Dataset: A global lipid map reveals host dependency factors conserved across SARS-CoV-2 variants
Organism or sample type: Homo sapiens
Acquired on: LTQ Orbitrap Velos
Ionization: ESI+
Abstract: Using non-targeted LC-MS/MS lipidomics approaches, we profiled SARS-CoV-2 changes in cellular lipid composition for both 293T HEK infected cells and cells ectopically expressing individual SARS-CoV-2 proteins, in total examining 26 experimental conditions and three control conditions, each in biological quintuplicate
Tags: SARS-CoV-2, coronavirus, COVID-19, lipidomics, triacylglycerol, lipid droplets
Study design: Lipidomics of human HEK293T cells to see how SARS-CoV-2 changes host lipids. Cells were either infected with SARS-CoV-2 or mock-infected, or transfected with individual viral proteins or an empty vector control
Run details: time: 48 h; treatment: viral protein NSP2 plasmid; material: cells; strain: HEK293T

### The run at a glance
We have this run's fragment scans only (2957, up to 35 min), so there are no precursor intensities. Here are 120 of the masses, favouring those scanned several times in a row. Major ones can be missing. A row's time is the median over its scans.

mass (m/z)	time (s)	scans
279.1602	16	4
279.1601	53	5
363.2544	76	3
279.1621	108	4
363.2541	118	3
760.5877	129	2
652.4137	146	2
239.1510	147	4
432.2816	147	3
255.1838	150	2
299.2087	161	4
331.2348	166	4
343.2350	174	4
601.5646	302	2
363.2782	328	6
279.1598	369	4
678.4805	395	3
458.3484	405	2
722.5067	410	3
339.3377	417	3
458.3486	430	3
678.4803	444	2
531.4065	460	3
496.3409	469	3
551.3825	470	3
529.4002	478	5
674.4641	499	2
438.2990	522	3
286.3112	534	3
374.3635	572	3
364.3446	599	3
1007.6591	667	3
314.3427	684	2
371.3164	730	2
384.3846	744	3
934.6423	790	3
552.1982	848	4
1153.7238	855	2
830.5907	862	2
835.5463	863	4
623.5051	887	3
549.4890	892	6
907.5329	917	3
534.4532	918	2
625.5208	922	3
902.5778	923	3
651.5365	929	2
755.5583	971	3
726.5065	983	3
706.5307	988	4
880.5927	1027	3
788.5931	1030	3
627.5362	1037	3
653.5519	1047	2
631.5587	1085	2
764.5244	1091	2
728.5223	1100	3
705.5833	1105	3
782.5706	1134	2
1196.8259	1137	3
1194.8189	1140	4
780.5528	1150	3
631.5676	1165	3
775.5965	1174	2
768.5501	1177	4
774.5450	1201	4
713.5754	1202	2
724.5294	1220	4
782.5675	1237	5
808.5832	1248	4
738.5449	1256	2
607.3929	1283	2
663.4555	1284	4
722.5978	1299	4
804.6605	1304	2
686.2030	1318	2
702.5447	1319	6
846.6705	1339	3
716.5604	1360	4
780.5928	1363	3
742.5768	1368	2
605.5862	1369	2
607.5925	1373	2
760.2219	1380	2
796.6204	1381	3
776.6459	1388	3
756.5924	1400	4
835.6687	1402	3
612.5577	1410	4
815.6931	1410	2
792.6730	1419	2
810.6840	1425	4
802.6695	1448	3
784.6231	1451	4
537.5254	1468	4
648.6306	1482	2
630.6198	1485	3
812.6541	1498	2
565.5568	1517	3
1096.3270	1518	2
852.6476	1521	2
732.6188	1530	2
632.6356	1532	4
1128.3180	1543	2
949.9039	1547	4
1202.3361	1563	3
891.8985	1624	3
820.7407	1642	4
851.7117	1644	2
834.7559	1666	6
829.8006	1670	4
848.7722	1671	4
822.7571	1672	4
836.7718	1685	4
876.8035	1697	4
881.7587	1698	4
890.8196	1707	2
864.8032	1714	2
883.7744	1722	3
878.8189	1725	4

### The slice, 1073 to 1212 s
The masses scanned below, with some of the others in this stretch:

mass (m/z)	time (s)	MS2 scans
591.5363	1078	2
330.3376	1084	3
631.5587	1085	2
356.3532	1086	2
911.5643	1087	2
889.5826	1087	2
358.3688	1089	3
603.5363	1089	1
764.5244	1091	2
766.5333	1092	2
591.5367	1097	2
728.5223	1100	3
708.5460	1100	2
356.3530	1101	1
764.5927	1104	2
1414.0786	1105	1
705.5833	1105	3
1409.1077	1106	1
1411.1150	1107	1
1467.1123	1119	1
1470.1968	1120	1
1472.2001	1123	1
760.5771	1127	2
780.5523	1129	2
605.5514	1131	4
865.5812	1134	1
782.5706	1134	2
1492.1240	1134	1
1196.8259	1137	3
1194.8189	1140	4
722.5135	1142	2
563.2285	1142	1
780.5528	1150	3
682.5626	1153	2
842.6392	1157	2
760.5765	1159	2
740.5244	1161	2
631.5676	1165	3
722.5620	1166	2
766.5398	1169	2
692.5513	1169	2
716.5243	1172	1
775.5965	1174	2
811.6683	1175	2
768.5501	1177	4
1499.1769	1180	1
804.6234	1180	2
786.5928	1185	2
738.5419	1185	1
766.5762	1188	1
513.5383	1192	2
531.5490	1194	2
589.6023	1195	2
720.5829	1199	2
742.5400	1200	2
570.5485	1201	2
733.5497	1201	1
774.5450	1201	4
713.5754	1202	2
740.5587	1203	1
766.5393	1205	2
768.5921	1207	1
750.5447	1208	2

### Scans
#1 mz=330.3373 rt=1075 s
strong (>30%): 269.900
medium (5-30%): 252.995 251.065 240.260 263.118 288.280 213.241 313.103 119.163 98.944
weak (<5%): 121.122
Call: Best ion formula, uncertain: C20H44NO2+. Some main peaks are unassigned, so the spectrum may be mixed.

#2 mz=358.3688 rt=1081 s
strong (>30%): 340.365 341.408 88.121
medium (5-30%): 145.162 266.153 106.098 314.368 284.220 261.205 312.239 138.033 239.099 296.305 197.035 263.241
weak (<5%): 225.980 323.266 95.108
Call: The ion is C22H48NO2+. A better scan would help confirm this.

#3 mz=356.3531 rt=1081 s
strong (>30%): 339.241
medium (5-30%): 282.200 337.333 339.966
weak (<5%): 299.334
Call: The ion is C22H46NO2+. Some main peaks are unassigned, so the spectrum may be mixed.

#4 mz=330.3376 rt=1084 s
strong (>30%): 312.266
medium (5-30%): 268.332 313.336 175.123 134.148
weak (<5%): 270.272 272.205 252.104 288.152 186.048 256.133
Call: Best ion formula, uncertain: C20H44NO2+. Some main peaks are unassigned, so the spectrum may be mixed.

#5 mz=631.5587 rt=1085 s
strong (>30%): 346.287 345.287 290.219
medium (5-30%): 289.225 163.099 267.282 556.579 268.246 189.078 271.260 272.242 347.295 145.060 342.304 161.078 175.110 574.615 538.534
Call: No confident formula. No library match.

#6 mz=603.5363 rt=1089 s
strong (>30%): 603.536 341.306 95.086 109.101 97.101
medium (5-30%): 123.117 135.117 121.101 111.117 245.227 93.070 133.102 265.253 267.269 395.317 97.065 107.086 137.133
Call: Ion C39H71O4+, likely [M+H-H2O]+ of C39H72O5; structure open. (p = 0.88). Class: Glycerolipids.
Fragment ions:
  603.536 = C39H71O4+ precursor
  395.317 = C24H43O4+
  341.306 = C21H41O3+
  267.269 = C18H35O+
  265.253 = C18H33O+
  245.227 = C18H29+
  137.133 = C10H17+
  135.117 = C10H15+
  133.102 = C10H13+
  123.117 = C9H15+
  121.101 = C9H13+
  111.117 = C8H15+
  109.101 = C8H13+
  107.086 = C8H11+
  97.101 = C7H13+
  97.065 = C6H9O+
  95.086 = C7H11+
  93.070 = C7H9+

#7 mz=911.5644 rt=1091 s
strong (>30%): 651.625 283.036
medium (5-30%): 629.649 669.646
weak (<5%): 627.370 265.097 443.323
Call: Best ion formula, uncertain: C47H85NaO13P+. A better scan would help confirm this.

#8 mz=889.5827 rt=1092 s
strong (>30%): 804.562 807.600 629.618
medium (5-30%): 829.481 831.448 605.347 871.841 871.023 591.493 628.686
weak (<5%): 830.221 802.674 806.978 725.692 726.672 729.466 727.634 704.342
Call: Best ion formula, uncertain: C47H86O13P+. A better scan would help confirm this.

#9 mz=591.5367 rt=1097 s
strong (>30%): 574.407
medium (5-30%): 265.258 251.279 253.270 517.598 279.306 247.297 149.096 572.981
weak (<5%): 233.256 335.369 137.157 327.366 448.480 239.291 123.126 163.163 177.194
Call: Best ion formula, uncertain: C38H71O4+. Some main peaks are unassigned, so the spectrum may be mixed.

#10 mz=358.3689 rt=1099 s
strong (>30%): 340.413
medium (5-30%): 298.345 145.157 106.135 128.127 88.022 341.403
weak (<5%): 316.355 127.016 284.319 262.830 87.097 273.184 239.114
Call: The ion is C22H48NO2+. A better scan would help confirm this.

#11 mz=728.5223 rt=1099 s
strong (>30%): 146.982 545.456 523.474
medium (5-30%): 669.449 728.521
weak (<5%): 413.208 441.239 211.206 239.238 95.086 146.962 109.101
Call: Ion C38H76NNaO8P+, likely [M+Na]+ of C38H76NO8P; structure open. (p = 0.90). Class: Glycerophospholipids.
Fragment ions:
  728.521 = C38H76NNaO8P+ precursor
  669.449 = C35H67NaO8P+
  545.456 = C33H62NaO4+
  523.474 = C33H63O4+
  146.982 = C2H5NaO4P+

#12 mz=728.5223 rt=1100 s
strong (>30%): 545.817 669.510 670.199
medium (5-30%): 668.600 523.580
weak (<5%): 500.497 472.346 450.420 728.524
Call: The ion is C38H76NNaO8P+. A better scan would help confirm this. Some main peaks are unassigned, so the spectrum may be mixed.

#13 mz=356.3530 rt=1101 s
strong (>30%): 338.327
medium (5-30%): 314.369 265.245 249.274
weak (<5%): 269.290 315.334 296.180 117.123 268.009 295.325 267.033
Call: Best ion formula, uncertain: C22H46NO2+. Some main peaks are unassigned, so the spectrum may be mixed.

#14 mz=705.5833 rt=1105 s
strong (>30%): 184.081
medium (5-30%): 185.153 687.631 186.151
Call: Best ion formula, uncertain: C47H77O4+. A better scan would help confirm this. Some main peaks are unassigned, so the spectrum may be mixed.

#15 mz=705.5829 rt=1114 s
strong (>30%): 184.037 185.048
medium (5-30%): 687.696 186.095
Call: Best ion formula, uncertain: C47H77O4+. A better scan would help confirm this. Some main peaks are unassigned, so the spectrum may be mixed.

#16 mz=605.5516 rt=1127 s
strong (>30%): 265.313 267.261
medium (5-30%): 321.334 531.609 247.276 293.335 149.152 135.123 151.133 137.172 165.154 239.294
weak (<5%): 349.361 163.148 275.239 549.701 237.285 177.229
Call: Best ion formula, uncertain: C39H73O4+. A better scan would help confirm this. Some main peaks are unassigned, so the spectrum may be mixed.

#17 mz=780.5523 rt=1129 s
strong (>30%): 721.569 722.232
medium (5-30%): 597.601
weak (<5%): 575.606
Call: The ion is C42H80NNaO8P+. A better scan would help confirm this. Some main peaks are unassigned, so the spectrum may be mixed.

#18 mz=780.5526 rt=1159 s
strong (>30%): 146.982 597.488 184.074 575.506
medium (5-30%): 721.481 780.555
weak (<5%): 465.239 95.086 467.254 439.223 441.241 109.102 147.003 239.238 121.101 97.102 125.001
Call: Ion C42H80NNaO8P+, likely [M+Na]+ of C42H80NO8P; structure open. (p = 0.97). Class: Glycerophospholipids.
Fragment ions:
  780.555 = C42H80NNaO8P+ precursor
  721.481 = C39H71NaO8P+
  575.506 = C37H67O4+
  146.982 = C2H5NaO4P+

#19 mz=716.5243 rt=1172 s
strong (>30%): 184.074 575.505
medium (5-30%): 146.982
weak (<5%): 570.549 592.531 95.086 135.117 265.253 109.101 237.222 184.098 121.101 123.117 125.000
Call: The ion is C39H75NO8P+. (p = 1.00). Class: Glycerophospholipids.
Fragment ions:
  575.505 = C37H67O4+
  184.074 = C5H15NO4P+

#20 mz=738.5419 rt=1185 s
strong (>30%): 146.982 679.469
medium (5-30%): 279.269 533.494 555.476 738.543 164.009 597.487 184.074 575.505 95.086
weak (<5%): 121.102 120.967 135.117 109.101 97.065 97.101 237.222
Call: Ion C40H78NNaO7P+, likely [M+Na]+ of C40H78NO7P; structure open. (p = 0.96). Class: Glycerophospholipids.
Fragment ions:
  738.543 = C40H78NNaO7P+ precursor
  679.469 = C37H69NaO7P+
  575.505 = C37H67O4+
  555.476 = C35H64NaO3+
  533.494 = C35H65O3+
  279.269 = C19H35O+
  164.009 = C2H8NNaO4P+
  146.982 = C2H5NaO4P+
  135.117 = C10H15+
  121.102 = C9H13+
  95.086 = C7H11+

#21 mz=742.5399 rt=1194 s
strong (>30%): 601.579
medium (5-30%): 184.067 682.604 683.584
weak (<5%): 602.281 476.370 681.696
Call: Best ion formula, uncertain: C41H77NO8P+. A better scan would help confirm this.

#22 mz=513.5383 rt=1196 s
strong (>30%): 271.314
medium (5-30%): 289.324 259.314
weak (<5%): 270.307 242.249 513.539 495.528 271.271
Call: Likely inorganic or metal-containing ion. A better scan would help confirm this. (p = 0.78)

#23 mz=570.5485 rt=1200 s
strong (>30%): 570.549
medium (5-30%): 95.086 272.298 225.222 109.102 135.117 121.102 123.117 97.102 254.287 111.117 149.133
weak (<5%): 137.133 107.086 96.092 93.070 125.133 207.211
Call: Fragments with one fitting formula: 149.133 C11H17+, 137.133 C10H17+, 135.117 C10H15+, 125.133 C9H17+, 123.117 C9H15+, 121.102 C9H13+, 111.117 C8H15+, 109.102 C8H13+, 107.086 C8H11+, 97.102 C7H13+, 95.086 C7H11+, 93.070 C7H9+. No confident formula. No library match.

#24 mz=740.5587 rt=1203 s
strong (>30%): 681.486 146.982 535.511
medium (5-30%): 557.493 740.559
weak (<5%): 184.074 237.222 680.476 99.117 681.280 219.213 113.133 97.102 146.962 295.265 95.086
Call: Tentatively the lipid PC O-32:1 (C40H80NO7P, [M+Na]+). (p = 0.55).
Fragment ions:
  740.559 = C40H80NNaO7P+ precursor
  681.486 = C37H71NaO7P+
  557.493 = C35H66NaO3+
  535.511 = C35H67O3+
  146.982 = C2H5NaO4P+

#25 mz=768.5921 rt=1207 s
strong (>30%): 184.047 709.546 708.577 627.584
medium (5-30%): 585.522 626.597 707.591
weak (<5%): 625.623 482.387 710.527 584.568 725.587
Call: Best ion formula, uncertain: C44H83NO7P+. A better scan would help confirm this.

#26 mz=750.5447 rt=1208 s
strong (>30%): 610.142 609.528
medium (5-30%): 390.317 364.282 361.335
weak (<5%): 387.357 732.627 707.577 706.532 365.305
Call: The ion is C43H77NO7P+. (p = 0.92). Class: Glycerophospholipids.
Fragment ions:
  390.317 = C28H40N+

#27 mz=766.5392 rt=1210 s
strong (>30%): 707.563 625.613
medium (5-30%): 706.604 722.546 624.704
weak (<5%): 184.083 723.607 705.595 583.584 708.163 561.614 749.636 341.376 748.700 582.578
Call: Best ion formula, uncertain: C43H77NO8P+. A better scan would help confirm this. Some main peaks are unassigned, so the spectrum may be mixed.

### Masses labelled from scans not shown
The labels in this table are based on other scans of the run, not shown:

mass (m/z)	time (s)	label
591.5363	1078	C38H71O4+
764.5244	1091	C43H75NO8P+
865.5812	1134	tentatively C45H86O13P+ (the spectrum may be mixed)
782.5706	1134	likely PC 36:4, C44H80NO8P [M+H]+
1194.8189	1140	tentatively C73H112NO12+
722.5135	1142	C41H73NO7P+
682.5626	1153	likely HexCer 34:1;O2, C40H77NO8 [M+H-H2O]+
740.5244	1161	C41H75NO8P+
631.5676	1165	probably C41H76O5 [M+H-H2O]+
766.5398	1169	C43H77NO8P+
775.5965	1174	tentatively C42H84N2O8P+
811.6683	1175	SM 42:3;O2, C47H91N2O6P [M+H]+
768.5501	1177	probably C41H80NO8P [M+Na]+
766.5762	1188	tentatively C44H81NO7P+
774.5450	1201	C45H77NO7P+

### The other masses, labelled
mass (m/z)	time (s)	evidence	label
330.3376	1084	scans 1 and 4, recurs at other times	tentatively C20H44NO2+ (the spectrum may be mixed) (perhaps background, or a peak's tail)
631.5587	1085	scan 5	unlabelled
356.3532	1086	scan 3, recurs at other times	probably C22H46NO2+ (the spectrum may be mixed) (perhaps background, or a peak's tail)
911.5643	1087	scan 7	tentatively C47H85NaO13P+
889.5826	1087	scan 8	tentatively C47H86O13P+
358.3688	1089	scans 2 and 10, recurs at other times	probably C22H48NO2+ (perhaps background, or a peak's tail)
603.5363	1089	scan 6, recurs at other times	probably C39H72O5 [M+H-H2O]+ (perhaps background, or a peak's tail)
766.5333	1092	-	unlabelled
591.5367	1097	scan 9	tentatively C38H71O4+ (the spectrum may be mixed)
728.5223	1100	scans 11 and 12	probably C38H76NO8P [M+Na]+
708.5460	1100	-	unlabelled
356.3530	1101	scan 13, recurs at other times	tentatively C22H46NO2+ (the spectrum may be mixed) (perhaps background, or a peak's tail)
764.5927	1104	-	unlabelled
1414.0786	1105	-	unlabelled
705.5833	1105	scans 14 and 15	tentatively C47H77O4+ (the spectrum may be mixed)
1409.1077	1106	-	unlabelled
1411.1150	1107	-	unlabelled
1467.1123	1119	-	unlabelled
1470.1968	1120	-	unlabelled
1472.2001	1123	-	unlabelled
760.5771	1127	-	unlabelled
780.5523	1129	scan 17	probably C42H80NNaO8P+ (the spectrum may be mixed)
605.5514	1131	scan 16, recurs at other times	tentatively C39H73O4+ (the spectrum may be mixed) (perhaps background, or a peak's tail)
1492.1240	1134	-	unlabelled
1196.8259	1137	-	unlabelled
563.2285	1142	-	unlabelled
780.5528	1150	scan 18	probably C42H80NO8P [M+Na]+
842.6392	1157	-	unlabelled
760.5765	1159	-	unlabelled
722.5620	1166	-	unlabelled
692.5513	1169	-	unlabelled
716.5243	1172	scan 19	C39H75NO8P+
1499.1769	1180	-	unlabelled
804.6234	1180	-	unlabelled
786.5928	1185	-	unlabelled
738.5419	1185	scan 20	probably C40H78NO7P [M+Na]+
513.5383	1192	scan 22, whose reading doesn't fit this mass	unlabelled
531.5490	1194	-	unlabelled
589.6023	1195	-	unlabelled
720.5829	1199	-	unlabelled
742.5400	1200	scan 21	tentatively C41H77NO8P+
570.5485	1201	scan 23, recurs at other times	unlabelled (perhaps background, or a peak's tail)
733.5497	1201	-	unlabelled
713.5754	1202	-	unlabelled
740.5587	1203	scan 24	tentatively PC O-32:1, C40H80NO7P [M+Na]+
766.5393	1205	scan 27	tentatively C43H77NO8P+ (the spectrum may be mixed)
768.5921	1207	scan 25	tentatively C44H83NO7P+
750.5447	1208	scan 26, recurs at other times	C43H77NO7P+ (perhaps background, or a peak's tail)